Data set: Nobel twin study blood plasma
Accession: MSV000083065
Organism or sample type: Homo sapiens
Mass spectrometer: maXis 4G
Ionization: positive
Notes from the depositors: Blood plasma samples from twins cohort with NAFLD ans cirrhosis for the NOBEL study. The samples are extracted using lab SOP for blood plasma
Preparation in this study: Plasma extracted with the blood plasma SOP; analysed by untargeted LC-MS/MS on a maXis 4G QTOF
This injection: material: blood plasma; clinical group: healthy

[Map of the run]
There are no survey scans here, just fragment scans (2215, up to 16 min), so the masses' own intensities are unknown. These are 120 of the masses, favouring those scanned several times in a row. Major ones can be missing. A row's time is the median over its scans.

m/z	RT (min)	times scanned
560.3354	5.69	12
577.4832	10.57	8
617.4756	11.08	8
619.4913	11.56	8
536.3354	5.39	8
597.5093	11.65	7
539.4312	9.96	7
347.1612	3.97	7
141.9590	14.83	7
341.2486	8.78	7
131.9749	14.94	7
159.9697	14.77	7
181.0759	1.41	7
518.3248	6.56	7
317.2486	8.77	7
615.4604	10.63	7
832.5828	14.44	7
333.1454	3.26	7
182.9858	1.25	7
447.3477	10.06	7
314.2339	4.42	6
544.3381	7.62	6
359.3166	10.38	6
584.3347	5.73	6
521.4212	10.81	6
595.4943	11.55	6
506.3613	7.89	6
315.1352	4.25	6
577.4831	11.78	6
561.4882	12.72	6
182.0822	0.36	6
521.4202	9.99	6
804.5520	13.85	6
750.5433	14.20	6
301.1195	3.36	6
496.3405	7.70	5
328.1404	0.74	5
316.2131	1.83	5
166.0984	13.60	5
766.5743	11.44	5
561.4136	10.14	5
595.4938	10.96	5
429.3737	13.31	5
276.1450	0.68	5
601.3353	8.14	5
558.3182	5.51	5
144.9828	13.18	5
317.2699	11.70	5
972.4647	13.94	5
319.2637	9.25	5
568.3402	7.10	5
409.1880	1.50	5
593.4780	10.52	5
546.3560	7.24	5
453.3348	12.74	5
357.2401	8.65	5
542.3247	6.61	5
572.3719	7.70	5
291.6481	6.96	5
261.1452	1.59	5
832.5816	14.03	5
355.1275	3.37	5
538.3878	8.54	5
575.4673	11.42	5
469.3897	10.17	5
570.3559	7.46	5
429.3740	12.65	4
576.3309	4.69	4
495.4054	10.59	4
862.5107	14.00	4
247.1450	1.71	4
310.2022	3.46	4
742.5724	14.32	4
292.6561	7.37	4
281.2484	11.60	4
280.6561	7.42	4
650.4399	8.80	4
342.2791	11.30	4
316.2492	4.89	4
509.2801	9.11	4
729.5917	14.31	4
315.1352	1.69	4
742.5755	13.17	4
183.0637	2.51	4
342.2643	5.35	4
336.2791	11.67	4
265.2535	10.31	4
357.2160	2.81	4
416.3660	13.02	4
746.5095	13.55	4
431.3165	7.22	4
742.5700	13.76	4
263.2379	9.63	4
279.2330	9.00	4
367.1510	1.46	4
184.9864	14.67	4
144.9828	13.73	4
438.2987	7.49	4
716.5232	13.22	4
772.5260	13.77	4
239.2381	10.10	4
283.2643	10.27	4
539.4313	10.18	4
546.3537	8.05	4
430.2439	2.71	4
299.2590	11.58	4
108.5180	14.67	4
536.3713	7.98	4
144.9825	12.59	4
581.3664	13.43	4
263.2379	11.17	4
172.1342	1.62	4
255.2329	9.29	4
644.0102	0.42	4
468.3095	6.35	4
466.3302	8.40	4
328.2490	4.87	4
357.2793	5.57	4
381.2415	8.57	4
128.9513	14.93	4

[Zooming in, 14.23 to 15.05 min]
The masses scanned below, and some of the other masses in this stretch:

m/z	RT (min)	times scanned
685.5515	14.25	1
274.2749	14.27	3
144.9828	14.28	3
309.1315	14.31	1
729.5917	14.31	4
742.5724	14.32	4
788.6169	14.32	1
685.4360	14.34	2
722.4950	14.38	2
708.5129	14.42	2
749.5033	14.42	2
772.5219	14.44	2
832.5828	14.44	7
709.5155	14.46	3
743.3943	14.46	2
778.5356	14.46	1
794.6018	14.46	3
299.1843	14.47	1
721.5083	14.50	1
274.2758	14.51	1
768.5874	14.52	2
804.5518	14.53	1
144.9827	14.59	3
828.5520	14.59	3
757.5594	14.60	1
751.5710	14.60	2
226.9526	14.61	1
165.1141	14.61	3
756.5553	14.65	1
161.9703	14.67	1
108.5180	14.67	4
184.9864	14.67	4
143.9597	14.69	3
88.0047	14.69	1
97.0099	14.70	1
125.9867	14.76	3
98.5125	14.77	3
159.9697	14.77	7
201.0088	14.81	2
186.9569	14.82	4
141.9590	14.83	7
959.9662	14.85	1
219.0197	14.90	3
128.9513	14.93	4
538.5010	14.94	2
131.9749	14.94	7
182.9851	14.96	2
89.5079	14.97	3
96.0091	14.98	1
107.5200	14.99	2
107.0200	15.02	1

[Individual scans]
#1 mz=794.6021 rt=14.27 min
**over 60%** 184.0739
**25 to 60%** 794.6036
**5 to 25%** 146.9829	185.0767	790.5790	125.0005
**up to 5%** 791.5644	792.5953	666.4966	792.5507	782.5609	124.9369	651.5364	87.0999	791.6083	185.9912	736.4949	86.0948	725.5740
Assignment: Best ion formula, uncertain: C46H85NO7P+.
Peak assignments:
  794.6036 C46H85NO7P+ (precursor)
  184.0739 C5H15NO4P+
  125.0005 C2H6O4P+

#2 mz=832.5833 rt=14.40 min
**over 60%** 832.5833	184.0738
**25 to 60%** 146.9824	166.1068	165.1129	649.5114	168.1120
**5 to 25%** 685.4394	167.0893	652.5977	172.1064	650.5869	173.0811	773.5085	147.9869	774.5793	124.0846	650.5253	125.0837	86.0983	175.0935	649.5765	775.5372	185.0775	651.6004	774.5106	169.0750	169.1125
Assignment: Best ion formula, uncertain: C46H84NNaO8P+. Likely class: Glycerophospholipids.
Peak assignments:
  832.5833 C46H84NNaO8P+ (precursor)
  774.5106 C42H74NNaO8P+ loss of C4H10
  773.5085 C43H75NaO8P+ loss of C3H9N
  173.0811 C8H13O4+
  166.1068 C6H16NO4+
  165.1129 C7H17O4+
  146.9824 C2H5NaO4P+

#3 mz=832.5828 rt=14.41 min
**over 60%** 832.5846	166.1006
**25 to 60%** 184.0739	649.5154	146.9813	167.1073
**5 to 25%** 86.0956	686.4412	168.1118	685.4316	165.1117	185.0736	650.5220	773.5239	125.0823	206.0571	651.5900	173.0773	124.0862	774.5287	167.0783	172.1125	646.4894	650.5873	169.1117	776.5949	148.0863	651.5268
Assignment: Tentatively the lipid PC 40:7 (C48H82NO8P, [M+H]+). This scan alone may not settle the call.
Peak assignments:
  832.5846 C48H83NO8P+ (precursor)
  776.5949 C46H83NO6P+ loss of C2O2
  206.0571 C7H13NO4P+
  184.0739 C5H15NO4P+
  172.1125 C12H14N+
  167.1073 C10H15O2+
  165.1117 C7H17O4+
  86.0956 C5H12N+

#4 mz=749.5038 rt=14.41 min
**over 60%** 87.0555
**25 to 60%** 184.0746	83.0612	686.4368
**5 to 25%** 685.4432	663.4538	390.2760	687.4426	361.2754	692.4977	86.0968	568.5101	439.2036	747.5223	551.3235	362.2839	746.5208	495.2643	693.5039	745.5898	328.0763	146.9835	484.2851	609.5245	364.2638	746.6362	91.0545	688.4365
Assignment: Fragments with one fitting formula: 91.0545 C7H7+, 87.0555 C3H7N2O+, 86.0968 C5H12N+, 83.0612 C4H7N2+.

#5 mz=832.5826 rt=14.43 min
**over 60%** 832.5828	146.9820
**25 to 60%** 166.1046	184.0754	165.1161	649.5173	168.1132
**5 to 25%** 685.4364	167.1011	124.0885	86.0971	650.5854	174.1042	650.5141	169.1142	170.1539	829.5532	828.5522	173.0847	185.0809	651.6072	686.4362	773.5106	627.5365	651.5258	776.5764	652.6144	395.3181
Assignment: Best ion formula, uncertain: C48H83NO8P+. This scan alone may not settle the call.

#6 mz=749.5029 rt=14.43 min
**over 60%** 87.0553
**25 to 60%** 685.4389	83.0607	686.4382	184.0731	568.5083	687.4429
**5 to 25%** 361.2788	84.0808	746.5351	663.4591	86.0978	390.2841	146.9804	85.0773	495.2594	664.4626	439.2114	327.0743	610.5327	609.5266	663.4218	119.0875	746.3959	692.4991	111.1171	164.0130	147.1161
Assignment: Fragments with one fitting formula: 111.1171 C8H15+, 87.0553 C3H7N2O+, 85.0773 C4H9N2+, 84.0808 C5H10N+, 83.0607 C4H7N2+.

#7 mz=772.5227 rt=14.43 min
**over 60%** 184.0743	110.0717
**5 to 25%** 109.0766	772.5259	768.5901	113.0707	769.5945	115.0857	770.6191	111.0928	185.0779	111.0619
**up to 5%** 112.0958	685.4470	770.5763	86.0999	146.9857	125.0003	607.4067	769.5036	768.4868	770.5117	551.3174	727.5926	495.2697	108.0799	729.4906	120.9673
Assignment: Best ion formula, uncertain: C43H76NNaO7P+. This scan alone may not settle the call.

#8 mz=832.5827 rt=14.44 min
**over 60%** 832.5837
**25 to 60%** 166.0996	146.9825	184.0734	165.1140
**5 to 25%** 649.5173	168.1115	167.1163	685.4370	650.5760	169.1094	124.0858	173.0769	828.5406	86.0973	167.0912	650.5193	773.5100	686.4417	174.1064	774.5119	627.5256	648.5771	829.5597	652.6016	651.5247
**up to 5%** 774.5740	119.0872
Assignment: Best ion formula, uncertain: C46H84NNaO8P+. Likely class: Glycerophospholipids.
Peak assignments:
  832.5837 C46H84NNaO8P+ (precursor)
  774.5119 C42H74NNaO8P+ loss of C4H10
  773.5100 C43H75NaO8P+ loss of C3H9N
  167.0912 C6H15O5+
  146.9825 C2H5NaO4P+
  86.0973 C5H12N+

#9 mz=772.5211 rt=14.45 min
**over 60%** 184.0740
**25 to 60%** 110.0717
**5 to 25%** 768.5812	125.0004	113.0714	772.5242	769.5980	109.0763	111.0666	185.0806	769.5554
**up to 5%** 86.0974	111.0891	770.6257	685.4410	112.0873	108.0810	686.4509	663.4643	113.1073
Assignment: Fragments with one fitting formula: 113.0714 C5H9N2O+, 109.0763 C6H9N2+.

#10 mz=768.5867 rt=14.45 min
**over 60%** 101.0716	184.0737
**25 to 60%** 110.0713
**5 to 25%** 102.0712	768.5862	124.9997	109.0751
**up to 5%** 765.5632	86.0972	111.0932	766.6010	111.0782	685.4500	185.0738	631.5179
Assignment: Best ion formula, uncertain: C44H83NO7P+. This scan alone may not settle the call.

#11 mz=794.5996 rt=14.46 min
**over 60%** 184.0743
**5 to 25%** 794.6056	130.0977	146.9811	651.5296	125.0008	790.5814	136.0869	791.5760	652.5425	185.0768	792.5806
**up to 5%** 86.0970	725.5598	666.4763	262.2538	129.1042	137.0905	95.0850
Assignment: Best ion formula, uncertain: C46H83NO7P+. The selected precursor is its M+2 isotope peak.

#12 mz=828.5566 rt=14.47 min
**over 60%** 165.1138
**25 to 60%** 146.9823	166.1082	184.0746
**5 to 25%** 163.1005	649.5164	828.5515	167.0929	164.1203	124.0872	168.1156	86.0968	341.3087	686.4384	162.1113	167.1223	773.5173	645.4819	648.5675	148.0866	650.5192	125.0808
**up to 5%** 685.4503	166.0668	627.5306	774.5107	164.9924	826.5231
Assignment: Composition C48H79NO8P+; not identified further. This scan alone may not settle the call.

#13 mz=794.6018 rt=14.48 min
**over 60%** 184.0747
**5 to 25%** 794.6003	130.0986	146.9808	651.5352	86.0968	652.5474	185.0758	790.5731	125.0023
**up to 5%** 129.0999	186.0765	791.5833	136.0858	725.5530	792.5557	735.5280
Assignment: C46H85NO7P+; most likely C46H84NO7P as [M+H]+. No structure assigned. Likely class: Glycerophospholipids. This scan alone may not settle the call.
Peak assignments:
  794.6003 C46H85NO7P+ (precursor)
  652.5474 C39H75NO4P+
  184.0747 C5H15NO4P+
  86.0968 C5H12N+

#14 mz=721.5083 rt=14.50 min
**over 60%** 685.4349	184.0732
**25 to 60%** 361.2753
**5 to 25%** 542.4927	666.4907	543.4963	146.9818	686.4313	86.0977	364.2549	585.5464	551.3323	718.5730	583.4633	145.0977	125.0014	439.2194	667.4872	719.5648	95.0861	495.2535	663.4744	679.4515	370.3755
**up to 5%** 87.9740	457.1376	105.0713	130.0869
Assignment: Fragments with one fitting formula: 95.0861 C7H11+, 86.0977 C5H12N+.

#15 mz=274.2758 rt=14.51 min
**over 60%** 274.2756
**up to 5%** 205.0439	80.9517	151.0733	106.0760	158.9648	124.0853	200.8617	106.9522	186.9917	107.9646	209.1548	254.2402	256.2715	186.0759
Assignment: Best ion formula, uncertain: C16H36NO2+. This scan alone may not settle the call.

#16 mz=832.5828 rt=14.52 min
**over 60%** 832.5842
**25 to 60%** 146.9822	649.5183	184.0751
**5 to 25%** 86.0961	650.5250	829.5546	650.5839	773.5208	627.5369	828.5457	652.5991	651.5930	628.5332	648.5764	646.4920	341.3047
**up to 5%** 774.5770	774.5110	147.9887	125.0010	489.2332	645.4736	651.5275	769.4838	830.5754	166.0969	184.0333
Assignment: Best ion formula, uncertain: C48H83NO8P+. Likely class: Glycerophospholipids. This scan alone may not settle the call.
Peak assignments:
  832.5842 C48H83NO8P+ (precursor)
  774.5770 C46H81NO6P+ loss of C2H2O2
  774.5110 C44H73NO8P+ loss of C4H10
  651.5930 C41H79O5+
  628.5332 C40H70NO4+
  627.5369 C41H71O4+
  341.3047 C21H41O3+
  125.0010 C2H6O4P+
  86.0961 C5H12N+

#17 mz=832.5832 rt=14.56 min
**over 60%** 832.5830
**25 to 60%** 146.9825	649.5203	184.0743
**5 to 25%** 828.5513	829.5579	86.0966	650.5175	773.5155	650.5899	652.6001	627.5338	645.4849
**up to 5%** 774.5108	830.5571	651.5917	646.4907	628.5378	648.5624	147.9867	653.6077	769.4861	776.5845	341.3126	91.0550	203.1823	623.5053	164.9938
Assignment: Best ion formula, uncertain: C48H83NO8P+. This scan alone may not settle the call.
Peak assignments:
  832.5830 C48H83NO8P+ (precursor)
  774.5108 C44H73NO8P+ loss of C4H10
  773.5155 C45H74O8P+ loss of C3H9N
  651.5917 C41H79O5+
  645.4849 C36H70O7P+
  627.5338 C41H71O4+
  184.0743 C5H15NO4P+
  91.0550 C7H7+
  86.0966 C5H12N+

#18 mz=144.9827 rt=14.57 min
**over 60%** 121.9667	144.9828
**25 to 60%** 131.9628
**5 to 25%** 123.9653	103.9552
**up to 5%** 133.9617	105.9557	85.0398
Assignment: Reads as inorganic or metal-containing ion.

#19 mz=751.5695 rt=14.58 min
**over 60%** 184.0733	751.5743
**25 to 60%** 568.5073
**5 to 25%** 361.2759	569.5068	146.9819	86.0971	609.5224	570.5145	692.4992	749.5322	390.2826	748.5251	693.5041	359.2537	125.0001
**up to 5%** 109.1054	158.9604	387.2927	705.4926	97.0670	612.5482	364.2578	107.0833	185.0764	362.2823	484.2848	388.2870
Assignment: Best ion formula, uncertain: C41H81N2NaO6P+.
Peak assignments:
  751.5743 C41H81N2NaO6P+ (precursor)
  692.4992 C38H72NNaO6P+ loss of C3H9N
  390.2826 C27H36NO+
  146.9819 C2H5NaO4P+
  86.0971 C5H12N+

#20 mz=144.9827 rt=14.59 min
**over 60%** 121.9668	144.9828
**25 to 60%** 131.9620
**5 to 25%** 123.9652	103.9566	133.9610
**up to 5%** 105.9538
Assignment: Reads as inorganic or metal-containing ion.

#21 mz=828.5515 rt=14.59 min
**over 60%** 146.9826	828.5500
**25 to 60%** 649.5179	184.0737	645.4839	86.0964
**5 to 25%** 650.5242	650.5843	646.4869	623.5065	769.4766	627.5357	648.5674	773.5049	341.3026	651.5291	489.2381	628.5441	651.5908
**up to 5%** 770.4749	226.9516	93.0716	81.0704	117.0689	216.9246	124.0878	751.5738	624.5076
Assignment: Best ion formula, uncertain: C46H80NNaO8P+.
Peak assignments:
  828.5500 C46H80NNaO8P+ (precursor)
  770.4749 C42H70NNaO8P+ loss of C4H10
  769.4766 C43H71NaO8P+ loss of C3H9N
  489.2381 C25H39NaO6P+
  146.9826 C2H5NaO4P+
  86.0964 C5H12N+
  81.0704 C6H9+

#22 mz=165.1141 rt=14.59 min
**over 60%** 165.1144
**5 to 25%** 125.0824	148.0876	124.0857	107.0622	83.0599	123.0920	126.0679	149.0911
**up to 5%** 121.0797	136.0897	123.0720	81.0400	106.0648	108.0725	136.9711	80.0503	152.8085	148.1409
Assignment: Composition C8H13N4+; not identified further. This scan alone may not settle the call.
Peak assignments:
  165.1144 C8H13N4+ (precursor)
  148.0876 C8H10N3+ loss of NH3
  125.0824 C5H9N4+ loss of C3H4
  123.0920 C7H11N2+ loss of CH2N2
  106.0648 C7H8N+ loss of CH5N3
  83.0599 C4H7N2+ loss of C4H6N2
  80.0503 C5H6N+ loss of C3H7N3

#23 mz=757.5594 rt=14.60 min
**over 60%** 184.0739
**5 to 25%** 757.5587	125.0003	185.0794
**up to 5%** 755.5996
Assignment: Tentatively the lipid PC 34:3 (C42H78NO8P, [M+H]+). The selected precursor is its M+1 isotope peak.

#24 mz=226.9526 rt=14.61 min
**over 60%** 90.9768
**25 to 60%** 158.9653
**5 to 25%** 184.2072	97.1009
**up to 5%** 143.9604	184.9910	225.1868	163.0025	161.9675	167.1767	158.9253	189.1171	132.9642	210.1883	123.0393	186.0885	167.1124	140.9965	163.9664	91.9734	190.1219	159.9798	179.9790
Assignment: Reads as salt cluster ion.

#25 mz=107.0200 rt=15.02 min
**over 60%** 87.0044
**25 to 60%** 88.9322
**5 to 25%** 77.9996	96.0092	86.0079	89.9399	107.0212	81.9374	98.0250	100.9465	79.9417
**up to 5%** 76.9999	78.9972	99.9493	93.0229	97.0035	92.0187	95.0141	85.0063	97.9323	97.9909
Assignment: No confident match or formula.

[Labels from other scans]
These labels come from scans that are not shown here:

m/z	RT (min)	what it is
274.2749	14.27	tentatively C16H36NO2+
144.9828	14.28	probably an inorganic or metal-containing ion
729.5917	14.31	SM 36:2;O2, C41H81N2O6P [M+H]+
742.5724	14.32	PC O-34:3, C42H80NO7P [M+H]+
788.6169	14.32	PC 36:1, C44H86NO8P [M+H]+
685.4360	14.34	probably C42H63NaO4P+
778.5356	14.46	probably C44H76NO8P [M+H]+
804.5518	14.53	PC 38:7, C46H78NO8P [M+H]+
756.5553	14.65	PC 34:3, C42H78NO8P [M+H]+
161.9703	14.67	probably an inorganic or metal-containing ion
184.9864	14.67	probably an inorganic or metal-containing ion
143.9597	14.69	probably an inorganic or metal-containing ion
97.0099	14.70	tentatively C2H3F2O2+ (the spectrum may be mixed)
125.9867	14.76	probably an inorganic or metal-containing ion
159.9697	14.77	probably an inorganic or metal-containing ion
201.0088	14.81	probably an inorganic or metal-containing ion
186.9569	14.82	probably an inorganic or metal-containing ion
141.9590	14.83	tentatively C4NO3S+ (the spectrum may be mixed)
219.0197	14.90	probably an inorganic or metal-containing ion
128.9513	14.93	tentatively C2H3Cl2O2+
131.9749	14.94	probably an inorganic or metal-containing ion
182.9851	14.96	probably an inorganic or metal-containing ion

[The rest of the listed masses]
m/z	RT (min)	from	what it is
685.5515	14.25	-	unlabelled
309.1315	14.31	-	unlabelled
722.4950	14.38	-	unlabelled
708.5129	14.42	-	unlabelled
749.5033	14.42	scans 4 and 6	unlabelled
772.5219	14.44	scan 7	tentatively C43H76NNaO7P+
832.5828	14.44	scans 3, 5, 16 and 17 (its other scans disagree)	tentatively PC 40:7, C48H82NO8P [M+H]+
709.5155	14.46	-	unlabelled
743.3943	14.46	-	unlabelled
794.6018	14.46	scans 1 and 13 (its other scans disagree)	probably C46H84NO7P [M+H]+
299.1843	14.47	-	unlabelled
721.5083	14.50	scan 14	unlabelled
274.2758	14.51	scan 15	tentatively C16H36NO2+
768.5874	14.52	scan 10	tentatively C44H83NO7P+
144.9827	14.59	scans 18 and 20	probably an inorganic or metal-containing ion
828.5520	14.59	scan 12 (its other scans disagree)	probably C48H79NO8P+
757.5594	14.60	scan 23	perhaps an isotope peak of C42H79NO8P+
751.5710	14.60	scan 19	tentatively C41H81N2NaO6P+
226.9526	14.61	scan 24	probably a salt cluster ion
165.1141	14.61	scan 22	probably C8H13N4+
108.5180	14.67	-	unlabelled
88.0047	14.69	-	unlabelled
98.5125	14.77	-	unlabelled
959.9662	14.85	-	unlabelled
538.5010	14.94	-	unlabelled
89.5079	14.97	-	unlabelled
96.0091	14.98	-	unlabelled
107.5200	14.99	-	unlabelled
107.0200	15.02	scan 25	unlabelled